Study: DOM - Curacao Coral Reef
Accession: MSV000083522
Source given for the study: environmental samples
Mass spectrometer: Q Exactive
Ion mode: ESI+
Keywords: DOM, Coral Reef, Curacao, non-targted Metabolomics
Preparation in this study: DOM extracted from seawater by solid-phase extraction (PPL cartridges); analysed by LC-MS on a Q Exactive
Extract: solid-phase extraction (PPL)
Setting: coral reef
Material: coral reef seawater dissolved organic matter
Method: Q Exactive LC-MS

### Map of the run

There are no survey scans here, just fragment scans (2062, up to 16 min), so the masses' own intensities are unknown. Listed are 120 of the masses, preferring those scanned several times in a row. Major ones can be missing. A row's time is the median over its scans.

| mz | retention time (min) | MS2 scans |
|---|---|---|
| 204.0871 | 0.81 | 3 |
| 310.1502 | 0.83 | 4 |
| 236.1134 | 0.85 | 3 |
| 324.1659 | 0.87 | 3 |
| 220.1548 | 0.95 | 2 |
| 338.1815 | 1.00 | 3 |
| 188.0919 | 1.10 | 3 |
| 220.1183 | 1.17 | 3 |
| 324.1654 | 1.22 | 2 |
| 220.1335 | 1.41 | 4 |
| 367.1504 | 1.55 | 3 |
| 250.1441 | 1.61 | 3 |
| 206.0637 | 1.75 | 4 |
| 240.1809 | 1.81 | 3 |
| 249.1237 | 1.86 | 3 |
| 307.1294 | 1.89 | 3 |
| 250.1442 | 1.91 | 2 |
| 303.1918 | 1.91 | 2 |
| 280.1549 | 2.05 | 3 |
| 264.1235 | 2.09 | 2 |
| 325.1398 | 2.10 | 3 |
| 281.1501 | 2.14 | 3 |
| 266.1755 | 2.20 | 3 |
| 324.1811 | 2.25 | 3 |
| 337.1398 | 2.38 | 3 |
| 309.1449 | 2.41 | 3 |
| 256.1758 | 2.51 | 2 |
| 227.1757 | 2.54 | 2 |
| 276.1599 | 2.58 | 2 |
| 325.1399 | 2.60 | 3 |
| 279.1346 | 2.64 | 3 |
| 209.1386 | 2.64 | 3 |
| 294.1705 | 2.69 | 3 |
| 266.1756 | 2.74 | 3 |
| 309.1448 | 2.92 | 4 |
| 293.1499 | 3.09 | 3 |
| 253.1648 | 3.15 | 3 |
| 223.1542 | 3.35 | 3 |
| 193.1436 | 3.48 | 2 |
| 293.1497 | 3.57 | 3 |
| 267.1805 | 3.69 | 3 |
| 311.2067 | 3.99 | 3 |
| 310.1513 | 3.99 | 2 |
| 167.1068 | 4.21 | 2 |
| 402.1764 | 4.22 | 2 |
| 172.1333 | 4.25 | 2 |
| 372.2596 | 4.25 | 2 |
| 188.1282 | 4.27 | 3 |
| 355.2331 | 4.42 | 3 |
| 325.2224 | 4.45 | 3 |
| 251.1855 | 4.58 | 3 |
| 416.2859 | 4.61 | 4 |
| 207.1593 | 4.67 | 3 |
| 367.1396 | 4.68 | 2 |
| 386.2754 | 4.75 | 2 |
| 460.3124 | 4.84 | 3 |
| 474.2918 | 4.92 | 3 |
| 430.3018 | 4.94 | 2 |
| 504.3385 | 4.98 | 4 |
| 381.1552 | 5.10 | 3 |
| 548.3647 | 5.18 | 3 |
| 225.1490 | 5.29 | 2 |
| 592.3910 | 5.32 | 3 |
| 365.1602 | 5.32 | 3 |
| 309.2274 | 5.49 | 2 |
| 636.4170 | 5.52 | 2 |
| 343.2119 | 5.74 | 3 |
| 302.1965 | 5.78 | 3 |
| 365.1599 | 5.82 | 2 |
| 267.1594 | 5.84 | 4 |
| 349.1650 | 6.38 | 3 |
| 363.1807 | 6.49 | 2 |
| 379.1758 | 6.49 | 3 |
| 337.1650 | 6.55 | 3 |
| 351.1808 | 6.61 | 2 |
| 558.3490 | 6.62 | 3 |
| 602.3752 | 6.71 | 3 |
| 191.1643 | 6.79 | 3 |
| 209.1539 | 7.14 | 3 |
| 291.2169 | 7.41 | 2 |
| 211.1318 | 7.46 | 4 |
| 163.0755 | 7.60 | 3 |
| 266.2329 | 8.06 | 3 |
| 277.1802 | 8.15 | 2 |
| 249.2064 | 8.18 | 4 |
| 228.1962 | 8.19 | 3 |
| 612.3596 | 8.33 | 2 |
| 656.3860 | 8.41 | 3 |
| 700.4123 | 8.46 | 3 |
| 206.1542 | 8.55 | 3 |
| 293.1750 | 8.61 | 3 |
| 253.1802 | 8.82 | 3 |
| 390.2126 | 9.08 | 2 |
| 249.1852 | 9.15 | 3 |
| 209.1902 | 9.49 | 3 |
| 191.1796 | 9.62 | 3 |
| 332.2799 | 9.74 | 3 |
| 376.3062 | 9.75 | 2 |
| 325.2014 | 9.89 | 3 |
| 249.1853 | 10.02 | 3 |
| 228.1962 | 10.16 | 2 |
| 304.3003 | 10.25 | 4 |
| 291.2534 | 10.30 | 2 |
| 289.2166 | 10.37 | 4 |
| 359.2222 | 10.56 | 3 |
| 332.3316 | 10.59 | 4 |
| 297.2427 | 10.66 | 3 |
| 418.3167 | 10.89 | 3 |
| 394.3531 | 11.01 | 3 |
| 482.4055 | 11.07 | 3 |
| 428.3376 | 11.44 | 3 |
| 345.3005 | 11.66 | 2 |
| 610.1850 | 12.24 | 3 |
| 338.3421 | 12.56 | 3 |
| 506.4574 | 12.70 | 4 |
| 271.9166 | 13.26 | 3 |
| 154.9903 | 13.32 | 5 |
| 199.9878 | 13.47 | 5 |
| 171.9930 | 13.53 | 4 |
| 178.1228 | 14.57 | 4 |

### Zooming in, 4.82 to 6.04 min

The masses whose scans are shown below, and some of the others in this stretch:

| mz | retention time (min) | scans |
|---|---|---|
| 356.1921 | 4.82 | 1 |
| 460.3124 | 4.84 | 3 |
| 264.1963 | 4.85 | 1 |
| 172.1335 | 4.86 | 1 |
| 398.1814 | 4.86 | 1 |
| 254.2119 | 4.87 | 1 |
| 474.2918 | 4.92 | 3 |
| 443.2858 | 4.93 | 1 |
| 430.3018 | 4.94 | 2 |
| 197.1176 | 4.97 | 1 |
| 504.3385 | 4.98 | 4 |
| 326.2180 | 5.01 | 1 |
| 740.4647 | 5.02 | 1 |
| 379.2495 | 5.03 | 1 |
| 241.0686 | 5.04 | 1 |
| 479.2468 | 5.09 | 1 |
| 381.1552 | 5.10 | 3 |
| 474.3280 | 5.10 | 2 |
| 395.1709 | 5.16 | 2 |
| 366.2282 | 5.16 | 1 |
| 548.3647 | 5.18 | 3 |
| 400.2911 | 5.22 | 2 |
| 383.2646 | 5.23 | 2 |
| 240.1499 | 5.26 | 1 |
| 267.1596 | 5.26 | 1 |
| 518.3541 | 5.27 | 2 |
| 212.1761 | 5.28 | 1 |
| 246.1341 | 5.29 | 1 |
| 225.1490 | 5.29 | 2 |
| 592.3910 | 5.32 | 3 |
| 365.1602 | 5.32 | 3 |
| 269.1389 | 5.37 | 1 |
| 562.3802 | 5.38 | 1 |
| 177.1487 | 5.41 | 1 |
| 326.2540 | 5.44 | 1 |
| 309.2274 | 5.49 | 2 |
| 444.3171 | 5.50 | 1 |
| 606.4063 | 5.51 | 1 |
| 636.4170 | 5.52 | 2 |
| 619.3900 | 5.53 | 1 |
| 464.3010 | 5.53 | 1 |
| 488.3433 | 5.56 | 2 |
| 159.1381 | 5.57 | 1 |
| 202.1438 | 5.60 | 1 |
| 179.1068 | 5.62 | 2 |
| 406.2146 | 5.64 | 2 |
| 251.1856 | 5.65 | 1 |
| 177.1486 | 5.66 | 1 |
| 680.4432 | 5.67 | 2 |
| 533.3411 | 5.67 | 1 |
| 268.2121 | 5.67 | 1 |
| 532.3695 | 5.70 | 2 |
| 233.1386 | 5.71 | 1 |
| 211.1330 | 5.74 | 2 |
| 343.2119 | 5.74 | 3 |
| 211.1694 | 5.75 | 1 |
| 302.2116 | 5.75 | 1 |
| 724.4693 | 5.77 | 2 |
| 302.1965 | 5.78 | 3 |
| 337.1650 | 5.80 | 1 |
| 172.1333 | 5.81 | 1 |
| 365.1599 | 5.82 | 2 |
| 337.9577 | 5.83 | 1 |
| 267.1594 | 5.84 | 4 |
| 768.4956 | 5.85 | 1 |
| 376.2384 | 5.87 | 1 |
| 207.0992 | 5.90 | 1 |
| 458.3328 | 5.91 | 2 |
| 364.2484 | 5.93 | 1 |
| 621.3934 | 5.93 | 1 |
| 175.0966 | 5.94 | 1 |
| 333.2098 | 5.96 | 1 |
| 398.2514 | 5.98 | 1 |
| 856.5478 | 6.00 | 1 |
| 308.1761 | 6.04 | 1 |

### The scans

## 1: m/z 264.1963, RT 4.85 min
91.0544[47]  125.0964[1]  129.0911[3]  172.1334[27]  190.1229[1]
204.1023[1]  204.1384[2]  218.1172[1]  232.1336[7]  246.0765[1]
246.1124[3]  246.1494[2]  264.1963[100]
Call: Ion C16H26NO2+, likely [M]+ of C16H26NO2; structure open. Confidence 0.89.
Candidates, with the chance of each: 0.21 COC(=O)CCCCC[N+](C)(C)Cc1ccccc1 as [M]+ (in silico); 0.09 methyl 6-[benzyl(ethyl)amino]hexanoate, CCN(CCCCCC(=O)OC)Cc1ccccc1 as [M+H]+; 0.70 not listed
Fragment ions: 91.0544: C7H7+; 129.0911: C7H13O2+; 172.1334: C9H18NO2+ loss of C7H8; 204.1384: C13H18NO+ loss of C3H8O; 264.1963: C16H26NO2+ (precursor)

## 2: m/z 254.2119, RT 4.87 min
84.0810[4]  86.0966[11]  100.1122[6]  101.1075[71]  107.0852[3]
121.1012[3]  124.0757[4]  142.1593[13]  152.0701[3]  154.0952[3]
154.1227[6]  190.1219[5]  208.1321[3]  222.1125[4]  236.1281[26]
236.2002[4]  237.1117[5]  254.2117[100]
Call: Tentative composition C15H28NO2+.

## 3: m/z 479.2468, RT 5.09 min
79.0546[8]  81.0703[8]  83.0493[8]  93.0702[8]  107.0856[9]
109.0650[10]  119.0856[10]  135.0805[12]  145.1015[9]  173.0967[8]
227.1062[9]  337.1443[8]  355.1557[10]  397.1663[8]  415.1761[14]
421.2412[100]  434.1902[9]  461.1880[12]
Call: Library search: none. No confident formula. Fragments with one fitting formula: 145.1015 C11H13+, 135.0805 C9H11O+, 119.0856 C9H11+, 109.0650 C7H9O+, 107.0856 C8H11+, 93.0702 C7H9+, 83.0493 C5H7O+, 81.0703 C6H9+, 79.0546 C6H7+.

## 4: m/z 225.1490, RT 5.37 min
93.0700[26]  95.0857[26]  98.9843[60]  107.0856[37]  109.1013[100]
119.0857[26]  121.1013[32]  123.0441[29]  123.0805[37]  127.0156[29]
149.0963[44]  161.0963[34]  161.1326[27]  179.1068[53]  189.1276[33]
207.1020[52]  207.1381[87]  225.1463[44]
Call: Ion C13H21O3+, likely [M+H]+ of C13H20O3; structure open. Confidence 0.84.
Fragment ions: 93.0700: C7H9+; 95.0857: C7H11+; 107.0856: C8H11+; 109.1013: C8H13+; 119.0857: C9H11+; 121.1013: C9H13+; 123.0441: C7H7O2+; 123.0805: C8H11O+; 149.0963: C10H13O+ loss of C3H8O2; 161.0963: C11H13O+; 161.1326: C12H17+ loss of CH2O2 + H2O; 179.1068: C11H15O2+ loss of C2H6O; 189.1276: C13H17O+ loss of 2 H2O; 207.1381: C13H19O2+ loss of H2O; 225.1463: C13H21O3+ (precursor)

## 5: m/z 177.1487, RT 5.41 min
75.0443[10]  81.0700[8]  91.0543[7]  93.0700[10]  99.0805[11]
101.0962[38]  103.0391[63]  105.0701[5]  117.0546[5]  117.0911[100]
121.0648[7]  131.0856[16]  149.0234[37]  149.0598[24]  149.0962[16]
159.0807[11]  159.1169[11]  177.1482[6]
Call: Ion C9H21O3+, likely [M+H]+ of C9H20O3; structure open.

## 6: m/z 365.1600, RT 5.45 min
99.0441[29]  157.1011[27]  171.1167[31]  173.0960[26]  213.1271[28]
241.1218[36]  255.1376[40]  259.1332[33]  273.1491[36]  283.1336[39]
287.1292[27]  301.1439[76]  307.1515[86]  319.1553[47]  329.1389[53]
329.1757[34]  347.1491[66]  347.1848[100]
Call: Ion C19H25O7+, likely [M+H]+ of C19H24O7; structure open. Confidence 0.88.
Fragment ions: 99.0441: C5H7O2+; 157.1011: C12H13+; 171.1167: C13H15+; 173.0960: C12H13O+; 213.1271: C15H17O+; 241.1218: C16H17O2+; 255.1376: C17H19O2+; 259.1332: C16H19O3+; 273.1491: C17H21O3+ loss of C2H4O4; 283.1336: C18H19O3+; 301.1439: C18H21O4+ loss of CH2O2 + H2O; 329.1389: C19H21O5+ loss of 2 H2O; 347.1491: C19H23O6+ loss of H2O

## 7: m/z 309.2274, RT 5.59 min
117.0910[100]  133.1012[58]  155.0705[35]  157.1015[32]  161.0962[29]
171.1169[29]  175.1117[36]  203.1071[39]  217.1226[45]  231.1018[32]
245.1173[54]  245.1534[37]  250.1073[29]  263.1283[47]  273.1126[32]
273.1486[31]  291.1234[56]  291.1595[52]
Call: Likely PPG (5), CC(O)COC(C)COC(C)COC(C)COC(C)CO or a close isomer (C15H32O6, [M+H]+). Much of the strong signal is not assigned to this ion.

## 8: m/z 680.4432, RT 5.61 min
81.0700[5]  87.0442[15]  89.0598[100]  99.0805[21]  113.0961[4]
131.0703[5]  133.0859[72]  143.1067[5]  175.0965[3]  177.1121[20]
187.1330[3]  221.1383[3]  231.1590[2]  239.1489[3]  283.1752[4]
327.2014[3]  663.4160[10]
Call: Tentatively OCCOCCOCCOCCOCCOCCOCCCCOCCOCCOCCOCCOCCOCCOCCO or a related isomer (C30H62O15, [M+NH4]+). Confidence 0.52. Class: Organooxygen compounds.
Fragment ions: 81.0700: C6H9+; 87.0442: C4H7O2+; 89.0598: C4H9O2+; 99.0805: C6H11O+; 131.0703: C6H11O3+; 133.0859: C6H13O3+; 143.1067: C8H15O2+; 177.1121: C8H17O4+; 283.1752: C12H27O7+; 663.4160: C30H63O15+ loss of NH3

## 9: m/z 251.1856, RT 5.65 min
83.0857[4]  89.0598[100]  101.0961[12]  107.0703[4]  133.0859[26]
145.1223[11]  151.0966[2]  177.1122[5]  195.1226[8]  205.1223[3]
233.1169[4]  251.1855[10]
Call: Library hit: Tetraethyleneglycol monobutyl ether; C12H26O5; [M+H]+; CCCCOCCOCCOCCOCCO. Regioisomers cannot be ruled out by MS2.
Fragment ions: 83.0857: C6H11+; 89.0598: C4H9O2+ (*CCOCCO); 101.0961: C6H13O+ (*CCOCCCC); 107.0703: C4H11O3+ (*OCCOCCO); 133.0859: C6H13O3+ (*CCOCCOCCO); 145.1223: C8H17O2+ (*CCOCCOCCCC); 151.0966: C6H15O4+ (*OCCOCCOCCO); 177.1122: C8H17O4+ (*CCOCCOCCOCCO); 195.1226: C8H19O5+ (*OCCOCCOCCOCCO); 251.1855: C12H27O5+ (precursor)

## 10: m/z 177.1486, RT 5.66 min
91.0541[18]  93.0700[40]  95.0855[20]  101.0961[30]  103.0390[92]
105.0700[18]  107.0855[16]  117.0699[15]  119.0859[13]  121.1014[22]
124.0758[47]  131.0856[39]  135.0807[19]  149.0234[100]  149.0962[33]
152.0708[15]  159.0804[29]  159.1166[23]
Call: Ion C9H21O3+, likely [M+H]+ of C9H20O3; structure open. Much of the strong signal is not assigned to this ion.

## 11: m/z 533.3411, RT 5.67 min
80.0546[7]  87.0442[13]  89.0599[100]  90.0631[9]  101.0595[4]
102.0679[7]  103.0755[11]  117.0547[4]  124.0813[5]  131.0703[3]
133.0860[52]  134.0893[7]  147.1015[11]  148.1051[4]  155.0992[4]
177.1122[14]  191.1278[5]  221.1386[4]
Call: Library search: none. No confident formula. Fragments with one fitting formula: 147.1015 C7H15O3+, 133.0860 C6H13O3+, 103.0755 C5H11O2+, 89.0599 C4H9O2+, 87.0442 C4H7O2+. Often a marker: 133.0860 (polyethylene glycol unit), 89.0599 (polyethylene glycol unit); isomers are possible.

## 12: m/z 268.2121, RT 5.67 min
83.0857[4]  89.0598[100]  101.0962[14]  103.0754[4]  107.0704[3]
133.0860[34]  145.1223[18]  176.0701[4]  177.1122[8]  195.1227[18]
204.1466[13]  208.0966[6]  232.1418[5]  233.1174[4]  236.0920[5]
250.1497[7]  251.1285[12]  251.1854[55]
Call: Appears at about the same time as scan 9, and together they fit one molecule, C12H26O5, as [M+H]+ there and [M+NH4]+ here. Likely Tetraethyleneglycol monobutyl ether, CCCCOCCOCCOCCOCCO (C12H26O5, [M+NH4]+). Confidence 0.89.
Candidates for C12H26O5 [M+NH4]+, with the chance of each: 0.89 Tetraethyleneglycol monobutyl ether, CCCCOCCOCCOCCOCCO; 0.11 not listed
Fragment ions: 83.0857: C6H11+; 89.0598: C4H9O2+ (*CCOCCO); 101.0962: C6H13O+ (*CCOCCCC); 133.0860: C6H13O3+ (*CCOCCOCCO); 145.1223: C8H17O2+ (*CCOCCOCCCC); 195.1227: C8H19O5+ (*OCCOCCOCCOCCO); 251.1854: C12H27O5+ loss of NH3

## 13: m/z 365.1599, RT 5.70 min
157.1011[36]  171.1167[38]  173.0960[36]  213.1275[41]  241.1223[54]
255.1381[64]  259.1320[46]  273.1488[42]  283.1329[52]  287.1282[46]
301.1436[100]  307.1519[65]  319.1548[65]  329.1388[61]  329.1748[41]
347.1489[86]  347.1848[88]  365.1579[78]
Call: Ion C19H25O7+, likely [M+H]+ of C19H24O7; structure open. Confidence 0.88.
Fragment ions: 157.1011: C12H13+; 171.1167: C13H15+; 173.0960: C12H13O+; 213.1275: C15H17O+; 241.1223: C16H17O2+; 255.1381: C17H19O2+; 259.1320: C16H19O3+; 273.1488: C17H21O3+ loss of C2H4O4; 283.1329: C18H19O3+; 287.1282: C17H19O4+ loss of C2H6O3; 301.1436: C18H21O4+ loss of CH2O2 + H2O; 319.1548: C18H23O5+ loss of CH2O2; 329.1388: C19H21O5+ loss of 2 H2O; 347.1489: C19H23O6+ loss of H2O; 365.1579: C19H25O7+ (precursor)

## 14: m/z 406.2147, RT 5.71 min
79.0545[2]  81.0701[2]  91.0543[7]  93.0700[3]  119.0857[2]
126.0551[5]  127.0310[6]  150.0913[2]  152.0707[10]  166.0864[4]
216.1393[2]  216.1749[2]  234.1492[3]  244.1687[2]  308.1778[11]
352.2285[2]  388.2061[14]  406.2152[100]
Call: Tentative composition C23H33ClNO3+. Confidence 0.82.
Fragment ions: 79.0545: C6H7+; 81.0701: C6H9+; 91.0543: C7H7+; 93.0700: C7H9+; 119.0857: C9H11+; 126.0551: C6H8NO2+; 127.0310: C7H8Cl+; 150.0913: C9H12NO+; 152.0707: C8H10NO2+; 166.0864: C9H12NO2+; 216.1393: C14H18NO+; 216.1749: C15H22N+; 234.1492: C14H20NO2+; 308.1778: C18H27ClNO+ loss of C5H6O2; 406.2152: C23H33ClNO3+ (precursor)

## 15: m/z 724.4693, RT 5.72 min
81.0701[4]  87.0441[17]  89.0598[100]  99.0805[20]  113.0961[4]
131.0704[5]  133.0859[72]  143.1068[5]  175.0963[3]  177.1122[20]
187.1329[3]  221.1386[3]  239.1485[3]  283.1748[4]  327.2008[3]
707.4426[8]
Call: Ion C32H70NO16+, likely [M+NH4]+ of C32H66O16; structure open. Confidence 0.80. Class: Organooxygen compounds.
Fragment ions: 87.0441: C4H7O2+; 89.0598: C4H9O2+; 99.0805: C6H11O+; 131.0704: C6H11O3+; 133.0859: C6H13O3+; 143.1068: C8H15O2+; 177.1122: C8H17O4+; 707.4426: C32H67O16+ loss of NH3

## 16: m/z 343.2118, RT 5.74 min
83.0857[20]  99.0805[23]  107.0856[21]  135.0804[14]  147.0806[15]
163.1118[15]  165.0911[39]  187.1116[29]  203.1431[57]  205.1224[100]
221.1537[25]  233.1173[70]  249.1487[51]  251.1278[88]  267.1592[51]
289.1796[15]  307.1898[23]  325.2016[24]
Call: Tentative composition C18H31O6+. Confidence 0.81.
Fragment ions: 83.0857: C6H11+; 99.0805: C6H11O+; 107.0856: C8H11+; 135.0804: C9H11O+; 147.0806: C10H11O+; 163.1118: C11H15O+; 165.0911: C10H13O2+; 187.1116: C13H15O+; 221.1537: C14H21O2+; 249.1487: C15H21O3+; 267.1592: C15H23O4+ loss of C3H8O2; 289.1796: C18H25O3+ loss of 3 H2O; 307.1898: C18H27O4+ loss of 2 H2O; 325.2016: C18H29O5+ loss of H2O

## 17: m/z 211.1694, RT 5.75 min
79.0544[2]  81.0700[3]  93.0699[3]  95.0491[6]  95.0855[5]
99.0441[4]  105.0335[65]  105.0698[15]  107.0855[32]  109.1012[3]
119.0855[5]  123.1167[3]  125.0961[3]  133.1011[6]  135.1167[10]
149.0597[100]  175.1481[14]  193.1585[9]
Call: Ion C13H23O2+, likely [M+H]+ of C13H22O2; structure open.

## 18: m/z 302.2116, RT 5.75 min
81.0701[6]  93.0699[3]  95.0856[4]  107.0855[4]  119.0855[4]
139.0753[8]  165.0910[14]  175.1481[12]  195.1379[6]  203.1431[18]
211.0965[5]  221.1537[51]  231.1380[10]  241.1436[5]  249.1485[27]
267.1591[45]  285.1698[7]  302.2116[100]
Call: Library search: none. No confident formula. Fragments with one fitting formula: 119.0855 C9H11+, 107.0855 C8H11+, 95.0856 C7H11+, 93.0699 C7H9+, 81.0701 C6H9+.

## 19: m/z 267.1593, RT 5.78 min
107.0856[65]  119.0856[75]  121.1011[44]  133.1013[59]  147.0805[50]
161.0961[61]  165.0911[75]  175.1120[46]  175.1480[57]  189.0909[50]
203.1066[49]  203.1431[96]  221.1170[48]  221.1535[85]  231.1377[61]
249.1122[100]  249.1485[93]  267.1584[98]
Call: Ion formula C15H23O4+; adduct and structure open. Confidence 1.00.
Fragment ions: 107.0856: C8H11+; 119.0856: C9H11+; 121.1011: C9H13+; 133.1013: C10H13+; 147.0805: C10H11O+; 161.0961: C11H13O+; 165.0911: C10H13O2+; 175.1120: C12H15O+ loss of C3H8O3; 175.1480: C13H19+ loss of C2H4O4; 189.0909: C12H13O2+; 203.1066: C13H15O2+; 203.1431: C14H19O+ loss of CH2O2 + H2O; 221.1170: C13H17O3+ loss of C2H6O; 221.1535: C14H21O2+ loss of CH2O2; 231.1377: C15H19O2+ loss of 2 H2O; 249.1485: C15H21O3+ loss of H2O; 267.1584: C15H23O4+ (precursor)

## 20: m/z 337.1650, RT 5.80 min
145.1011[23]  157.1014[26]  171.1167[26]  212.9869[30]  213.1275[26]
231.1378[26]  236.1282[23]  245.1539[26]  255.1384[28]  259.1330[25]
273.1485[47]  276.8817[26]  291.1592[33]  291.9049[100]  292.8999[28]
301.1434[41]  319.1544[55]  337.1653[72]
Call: Ion C18H25O6+, likely [M+H]+ of C18H24O6; structure open. Confidence 0.93.
Fragment ions: 145.1011: C11H13+; 157.1014: C12H13+; 171.1167: C13H15+; 213.1275: C15H17O+; 231.1378: C15H19O2+; 245.1539: C16H21O2+ loss of C2H4O4; 255.1384: C17H19O2+; 259.1330: C16H19O3+ loss of C2H6O3; 273.1485: C17H21O3+ loss of CH2O2 + H2O; 291.1592: C17H23O4+ loss of CH2O2; 301.1434: C18H21O4+ loss of 2 H2O; 319.1544: C18H23O5+ loss of H2O; 337.1653: C18H25O6+ (precursor)

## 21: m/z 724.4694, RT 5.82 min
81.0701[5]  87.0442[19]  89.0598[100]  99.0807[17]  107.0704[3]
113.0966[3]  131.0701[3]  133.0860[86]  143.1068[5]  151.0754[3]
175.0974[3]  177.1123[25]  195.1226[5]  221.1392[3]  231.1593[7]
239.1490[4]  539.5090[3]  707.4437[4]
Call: Tentative composition C32H70NO16+. Confidence 0.59.
Candidates for C32H66O16 [M+NH4]+, with the chance of each: 0.11 OCCOCCOCCOCCOCCOCCOCCOCCCCOCCOCCOCCOCCOCCOCCOCCO (in silico); 0.04 CCOCCOCCOCCOCCOCCOCCOCCOCCOCCOCCOCCOCCOCCOCCOCCO; 0.85 not listed
Fragment ions: 81.0701: C6H9+; 87.0442: C4H7O2+; 89.0598: C4H9O2+; 99.0807: C6H11O+; 133.0860: C6H13O3+; 143.1068: C8H15O2+; 177.1123: C8H17O4+; 195.1226: C8H19O5+; 231.1593: C12H23O4+

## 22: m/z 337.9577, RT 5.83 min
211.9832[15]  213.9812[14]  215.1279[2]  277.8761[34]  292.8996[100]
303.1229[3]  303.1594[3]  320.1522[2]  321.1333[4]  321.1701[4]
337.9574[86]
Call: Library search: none. Tentative formulas, best first: C14H10BrClNO2+, score 0.90. If right, neutral C14H9BrClNO2, [M+H]+. Losses from the precursor: C2H7N to 292.8996.

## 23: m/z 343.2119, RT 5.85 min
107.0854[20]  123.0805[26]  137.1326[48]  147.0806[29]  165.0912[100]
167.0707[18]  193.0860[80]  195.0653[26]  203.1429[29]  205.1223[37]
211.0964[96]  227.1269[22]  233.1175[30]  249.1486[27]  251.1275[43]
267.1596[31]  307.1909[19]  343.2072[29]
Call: Ion C18H31O6+, likely [M+H]+ of C18H30O6; structure open. Confidence 0.80.
Fragment ions: 107.0854: C8H11+; 123.0805: C8H11O+; 137.1326: C10H17+; 147.0806: C10H11O+; 165.0912: C10H13O2+; 167.0707: C9H11O3+; 211.0964: C11H15O4+; 227.1269: C12H19O4+; 249.1486: C15H21O3+; 267.1596: C15H23O4+ loss of C3H8O2; 307.1909: C18H27O4+ loss of 2 H2O

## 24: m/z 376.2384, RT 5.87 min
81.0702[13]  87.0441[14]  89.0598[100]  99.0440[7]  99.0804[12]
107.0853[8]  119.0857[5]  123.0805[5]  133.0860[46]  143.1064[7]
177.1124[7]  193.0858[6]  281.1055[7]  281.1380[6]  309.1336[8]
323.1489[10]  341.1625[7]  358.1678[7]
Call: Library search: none. No confident formula. Fragments with one fitting formula: 143.1064 C8H15O2+, 133.0860 C6H13O3+, 123.0805 C8H11O+, 119.0857 C9H11+, 107.0853 C8H11+, 99.0804 C6H11O+, 99.0440 C5H7O2+, 89.0598 C4H9O2+, 87.0441 C4H7O2+, 81.0702 C6H9+. Often a marker: 133.0860 (polyethylene glycol unit), 89.0598 (polyethylene glycol unit); isomers are possible.

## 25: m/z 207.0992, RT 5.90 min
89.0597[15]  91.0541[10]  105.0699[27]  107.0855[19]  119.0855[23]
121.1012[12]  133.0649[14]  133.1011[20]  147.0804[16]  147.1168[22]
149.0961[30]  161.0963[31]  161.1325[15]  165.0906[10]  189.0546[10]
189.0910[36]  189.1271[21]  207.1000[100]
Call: Ion C10H16NaO3+, likely [M+Na]+ of C10H16O3; structure open. Another ion of the same compound would help confirm this. Confidence 0.88.
Fragment ions: 89.0597: C4H9O2+; 91.0541: C7H7+; 105.0699: C8H9+; 107.0855: C8H11+; 119.0855: C9H11+; 121.1012: C9H13+ loss of CH3NaO3; 133.0649: C9H9O+; 133.1011: C10H13+; 147.0804: C10H11O+; 149.0961: C10H13O+; 165.0906: C10H13O2+; 207.1000: C10H16NaO3+ (precursor)

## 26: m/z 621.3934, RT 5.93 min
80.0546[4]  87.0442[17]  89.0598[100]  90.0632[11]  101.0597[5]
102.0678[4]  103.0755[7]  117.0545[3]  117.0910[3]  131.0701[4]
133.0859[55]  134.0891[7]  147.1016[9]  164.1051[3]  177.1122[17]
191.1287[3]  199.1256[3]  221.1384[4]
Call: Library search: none. No confident formula. Fragments with one fitting formula: 147.1016 C7H15O3+, 133.0859 C6H13O3+, 103.0755 C5H11O2+, 89.0598 C4H9O2+, 87.0442 C4H7O2+. Often a marker: 133.0859 (polyethylene glycol unit), 89.0598 (polyethylene glycol unit); isomers are possible.

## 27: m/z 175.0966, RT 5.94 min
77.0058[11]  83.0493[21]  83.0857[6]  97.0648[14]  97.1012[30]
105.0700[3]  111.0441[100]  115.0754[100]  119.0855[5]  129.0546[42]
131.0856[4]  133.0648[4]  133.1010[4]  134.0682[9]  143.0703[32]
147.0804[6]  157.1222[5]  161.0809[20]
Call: Likely Dimethyl adipate, COC(=O)CCCCC(=O)OC (C8H14O4, [M+H]+). Confidence 0.73. Class: Fatty Acyls.
Candidates for C8H14O4 [M+H]+, with the chance of each: 0.73 Dimethyl adipate, COC(=O)CCCCC(=O)OC; 0.27 not listed
Fragment ions: 83.0493: C5H7O+ loss of C3H8O3; 83.0857: C6H11+ loss of C2H4O4; 97.0648: C6H9O+ loss of C2H6O3; 97.1012: C7H13+ loss of CH2O4; 111.0441: C6H7O2+; 115.0754: C6H11O2+ (*CCCCC(=O)OC); 129.0546: C6H9O3+ loss of C2H6O; 143.0703: C7H11O3+ loss of CH4O; 161.0809: C7H13O4+ loss of CH2

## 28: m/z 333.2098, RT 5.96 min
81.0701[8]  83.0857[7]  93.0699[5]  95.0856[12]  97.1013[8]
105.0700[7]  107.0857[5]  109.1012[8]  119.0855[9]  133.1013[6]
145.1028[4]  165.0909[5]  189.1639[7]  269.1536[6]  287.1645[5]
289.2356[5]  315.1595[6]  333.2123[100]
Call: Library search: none. Tentative formulas, best first: C17H33O4S+, score 0.28. Fragments with one fitting formula: 133.1013 C10H13+, 119.0855 C9H11+, 109.1012 C8H13+, 107.0857 C8H11+, 105.0700 C8H9+, 97.1013 C7H13+, 95.0856 C7H11+, 93.0699 C7H9+, 83.0857 C6H11+, 81.0701 C6H9+.

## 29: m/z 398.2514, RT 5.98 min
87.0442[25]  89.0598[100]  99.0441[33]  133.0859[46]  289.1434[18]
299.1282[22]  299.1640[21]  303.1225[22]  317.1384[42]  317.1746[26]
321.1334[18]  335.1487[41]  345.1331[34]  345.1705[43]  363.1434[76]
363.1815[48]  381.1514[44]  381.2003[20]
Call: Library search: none. No confident formula. Fragments with one fitting formula: 133.0859 C6H13O3+, 99.0441 C5H7O2+, 89.0598 C4H9O2+, 87.0442 C4H7O2+. Often a marker: 133.0859 (polyethylene glycol unit), 89.0598 (polyethylene glycol unit); isomers are possible.

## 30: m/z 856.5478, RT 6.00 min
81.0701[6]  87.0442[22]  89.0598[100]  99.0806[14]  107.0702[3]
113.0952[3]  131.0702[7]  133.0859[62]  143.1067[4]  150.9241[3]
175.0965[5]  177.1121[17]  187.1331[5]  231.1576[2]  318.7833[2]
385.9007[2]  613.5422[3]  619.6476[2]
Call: Tentative composition C38H82NO19+. Confidence 0.66. Class: Organooxygen compounds.
Candidates for C38H78O19 [M+NH4]+, with the chance of each: 0.08 CCC(CO)(COCCOCCOCCOCCOCCOCCOCCOCCO)COCCOCCOCCOCCOCCOCCOCCOCCO (in silico); 0.04 OCCOCCOCCOCCOCCOCCOCCOCCOCCCCOCCOCCOCCOCCOCCOCCOCCOCCOCCO; 0.88 not listed
Fragment ions: 81.0701: C6H9+; 87.0442: C4H7O2+; 89.0598: C4H9O2+; 99.0806: C6H11O+; 131.0702: C6H11O3+; 133.0859: C6H13O3+; 143.1067: C8H15O2+; 175.0965: C8H15O4+; 177.1121: C8H17O4+; 187.1331: C10H19O3+

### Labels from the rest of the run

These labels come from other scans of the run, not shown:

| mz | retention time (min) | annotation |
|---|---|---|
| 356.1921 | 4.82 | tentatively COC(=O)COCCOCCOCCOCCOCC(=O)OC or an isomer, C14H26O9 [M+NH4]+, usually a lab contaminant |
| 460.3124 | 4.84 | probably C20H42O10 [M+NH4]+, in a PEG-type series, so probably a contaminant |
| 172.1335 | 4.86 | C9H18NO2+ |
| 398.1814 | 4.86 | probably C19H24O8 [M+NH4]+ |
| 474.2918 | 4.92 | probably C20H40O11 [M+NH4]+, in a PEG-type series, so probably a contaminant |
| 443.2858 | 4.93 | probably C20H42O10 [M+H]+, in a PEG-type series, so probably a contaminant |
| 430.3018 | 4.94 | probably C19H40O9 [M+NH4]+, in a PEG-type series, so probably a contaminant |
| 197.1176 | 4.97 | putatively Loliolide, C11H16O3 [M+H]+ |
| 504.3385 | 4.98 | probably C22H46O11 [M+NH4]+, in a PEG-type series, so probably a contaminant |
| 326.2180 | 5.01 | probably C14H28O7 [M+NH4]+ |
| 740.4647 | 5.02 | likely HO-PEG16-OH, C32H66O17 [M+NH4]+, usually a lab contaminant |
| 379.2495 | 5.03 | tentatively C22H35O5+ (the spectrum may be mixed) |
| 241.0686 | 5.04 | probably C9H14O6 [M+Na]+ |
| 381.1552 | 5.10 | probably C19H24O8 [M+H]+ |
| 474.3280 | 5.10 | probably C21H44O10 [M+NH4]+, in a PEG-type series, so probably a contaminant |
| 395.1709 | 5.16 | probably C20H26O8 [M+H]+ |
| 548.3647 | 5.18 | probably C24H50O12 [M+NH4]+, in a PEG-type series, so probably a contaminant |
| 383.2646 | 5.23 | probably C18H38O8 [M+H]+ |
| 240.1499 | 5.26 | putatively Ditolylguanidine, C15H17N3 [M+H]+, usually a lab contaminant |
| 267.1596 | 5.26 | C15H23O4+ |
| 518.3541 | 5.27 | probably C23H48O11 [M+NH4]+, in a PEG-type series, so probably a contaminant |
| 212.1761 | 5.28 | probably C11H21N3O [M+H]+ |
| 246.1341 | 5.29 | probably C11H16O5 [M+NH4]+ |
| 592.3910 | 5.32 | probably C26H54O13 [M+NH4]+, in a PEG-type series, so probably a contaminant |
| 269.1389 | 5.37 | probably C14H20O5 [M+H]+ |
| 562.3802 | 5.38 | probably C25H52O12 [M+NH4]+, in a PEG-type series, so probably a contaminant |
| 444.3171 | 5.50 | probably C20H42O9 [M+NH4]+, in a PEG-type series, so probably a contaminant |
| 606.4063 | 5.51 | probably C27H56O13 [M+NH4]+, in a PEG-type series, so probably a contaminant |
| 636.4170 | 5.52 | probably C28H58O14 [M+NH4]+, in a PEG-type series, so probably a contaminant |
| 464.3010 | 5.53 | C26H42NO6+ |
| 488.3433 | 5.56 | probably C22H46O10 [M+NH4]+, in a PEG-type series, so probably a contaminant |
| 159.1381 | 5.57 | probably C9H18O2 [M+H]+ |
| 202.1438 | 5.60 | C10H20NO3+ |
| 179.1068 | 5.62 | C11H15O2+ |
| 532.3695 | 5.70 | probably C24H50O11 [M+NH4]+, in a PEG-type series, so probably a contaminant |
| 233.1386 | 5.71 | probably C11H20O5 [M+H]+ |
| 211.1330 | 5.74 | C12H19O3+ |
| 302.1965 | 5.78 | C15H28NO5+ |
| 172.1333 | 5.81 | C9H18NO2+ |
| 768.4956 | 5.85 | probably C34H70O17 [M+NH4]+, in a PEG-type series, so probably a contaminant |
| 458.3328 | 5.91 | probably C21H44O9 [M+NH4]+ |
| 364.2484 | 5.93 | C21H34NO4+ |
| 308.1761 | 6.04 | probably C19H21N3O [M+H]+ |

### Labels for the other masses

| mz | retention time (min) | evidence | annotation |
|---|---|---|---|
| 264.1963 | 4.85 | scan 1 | probably C16H26NO2 [M]+ |
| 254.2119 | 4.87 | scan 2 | tentatively C15H28NO2+ |
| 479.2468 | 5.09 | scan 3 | unassigned |
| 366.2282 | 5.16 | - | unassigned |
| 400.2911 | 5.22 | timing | probably [M+NH4]+ of the molecule that gives 383.2646 (C18H38O8) |
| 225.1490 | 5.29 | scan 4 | probably C13H20O3 [M+H]+ |
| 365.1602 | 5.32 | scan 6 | probably C19H24O7 [M+H]+ |
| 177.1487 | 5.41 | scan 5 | probably C9H20O3 [M+H]+ |
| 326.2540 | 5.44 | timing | probably [M+NH4]+ of the molecule that gives 309.2274 (likely PPG (5) or an isomer), usually a lab contaminant |
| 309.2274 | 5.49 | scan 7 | likely PPG (5) or an isomer, C15H32O6 [M+H]+ (the spectrum may be mixed), usually a lab contaminant |
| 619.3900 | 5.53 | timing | probably [M+H]+ of the molecule that gives 636.4170 (C28H58O14), in a PEG-type series, so probably a contaminant |
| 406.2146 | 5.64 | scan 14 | tentatively C23H33ClNO3+ |
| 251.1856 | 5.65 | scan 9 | putatively Tetraethyleneglycol monobutyl ether, C12H26O5 [M+H]+, usually a lab contaminant |
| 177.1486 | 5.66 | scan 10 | probably C9H20O3 [M+H]+ (the spectrum may be mixed) |
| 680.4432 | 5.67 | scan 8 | tentatively OCCOCCOCCOCCOCCOCCOCCCCOCCOCCOCCOCCOCCOCCOCCO or an isomer, C30H62O15 [M+NH4]+, usually a lab contaminant |
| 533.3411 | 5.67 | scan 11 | unassigned |
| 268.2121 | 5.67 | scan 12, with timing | probably [M+NH4]+ of the molecule that gives 251.1856 (putatively Tetraethyleneglycol monobutyl ether), usually a lab contaminant |
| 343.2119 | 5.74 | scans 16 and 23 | probably C18H30O6 [M+H]+ |
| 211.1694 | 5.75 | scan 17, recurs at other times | probably C13H22O2 [M+H]+ (perhaps background, or a peak's tail) |
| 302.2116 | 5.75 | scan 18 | unassigned |
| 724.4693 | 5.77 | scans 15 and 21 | probably C32H66O16 [M+NH4]+, in a PEG-type series, so probably a contaminant |
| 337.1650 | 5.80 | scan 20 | probably C18H24O6 [M+H]+ |
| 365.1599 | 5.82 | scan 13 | probably C19H24O7 [M+H]+ |
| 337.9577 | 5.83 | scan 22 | unassigned |
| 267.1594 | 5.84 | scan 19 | C15H23O4+ |
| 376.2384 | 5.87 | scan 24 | unassigned |
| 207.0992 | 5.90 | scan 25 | probably C10H16O3 [M+Na]+ |
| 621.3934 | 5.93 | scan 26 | unassigned |
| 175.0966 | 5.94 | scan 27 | likely Dimethyl adipate, C8H14O4 [M+H]+, usually a lab contaminant |
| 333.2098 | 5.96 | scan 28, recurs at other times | unassigned (perhaps background, or a peak's tail) |
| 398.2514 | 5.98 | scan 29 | unassigned |
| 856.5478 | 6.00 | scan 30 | tentatively C38H82NO19+, in a PEG-type series, so probably a contaminant |

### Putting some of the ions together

- At 5.23 min, 2 masses probably come from one molecule, C18H38O8: 383.2646 [M+H]+ and 400.2911 [M+NH4]+.
- At 5.49 min, 2 masses probably come from one molecule, likely PPG (5) or an isomer (C15H32O6), usually a lab contaminant: 309.2274 [M+H]+ and 326.2540 [M+NH4]+.
- At 5.52 min, 2 masses probably come from one molecule, C28H58O14, in a PEG-type series, so probably a contaminant: 636.4170 [M+NH4]+ and 619.3900 [M+H]+.
- At 5.65 min, 2 masses probably come from one molecule, putatively Tetraethyleneglycol monobutyl ether (C12H26O5), usually a lab contaminant: 251.1856 [M+H]+ and 268.2121 [M+NH4]+.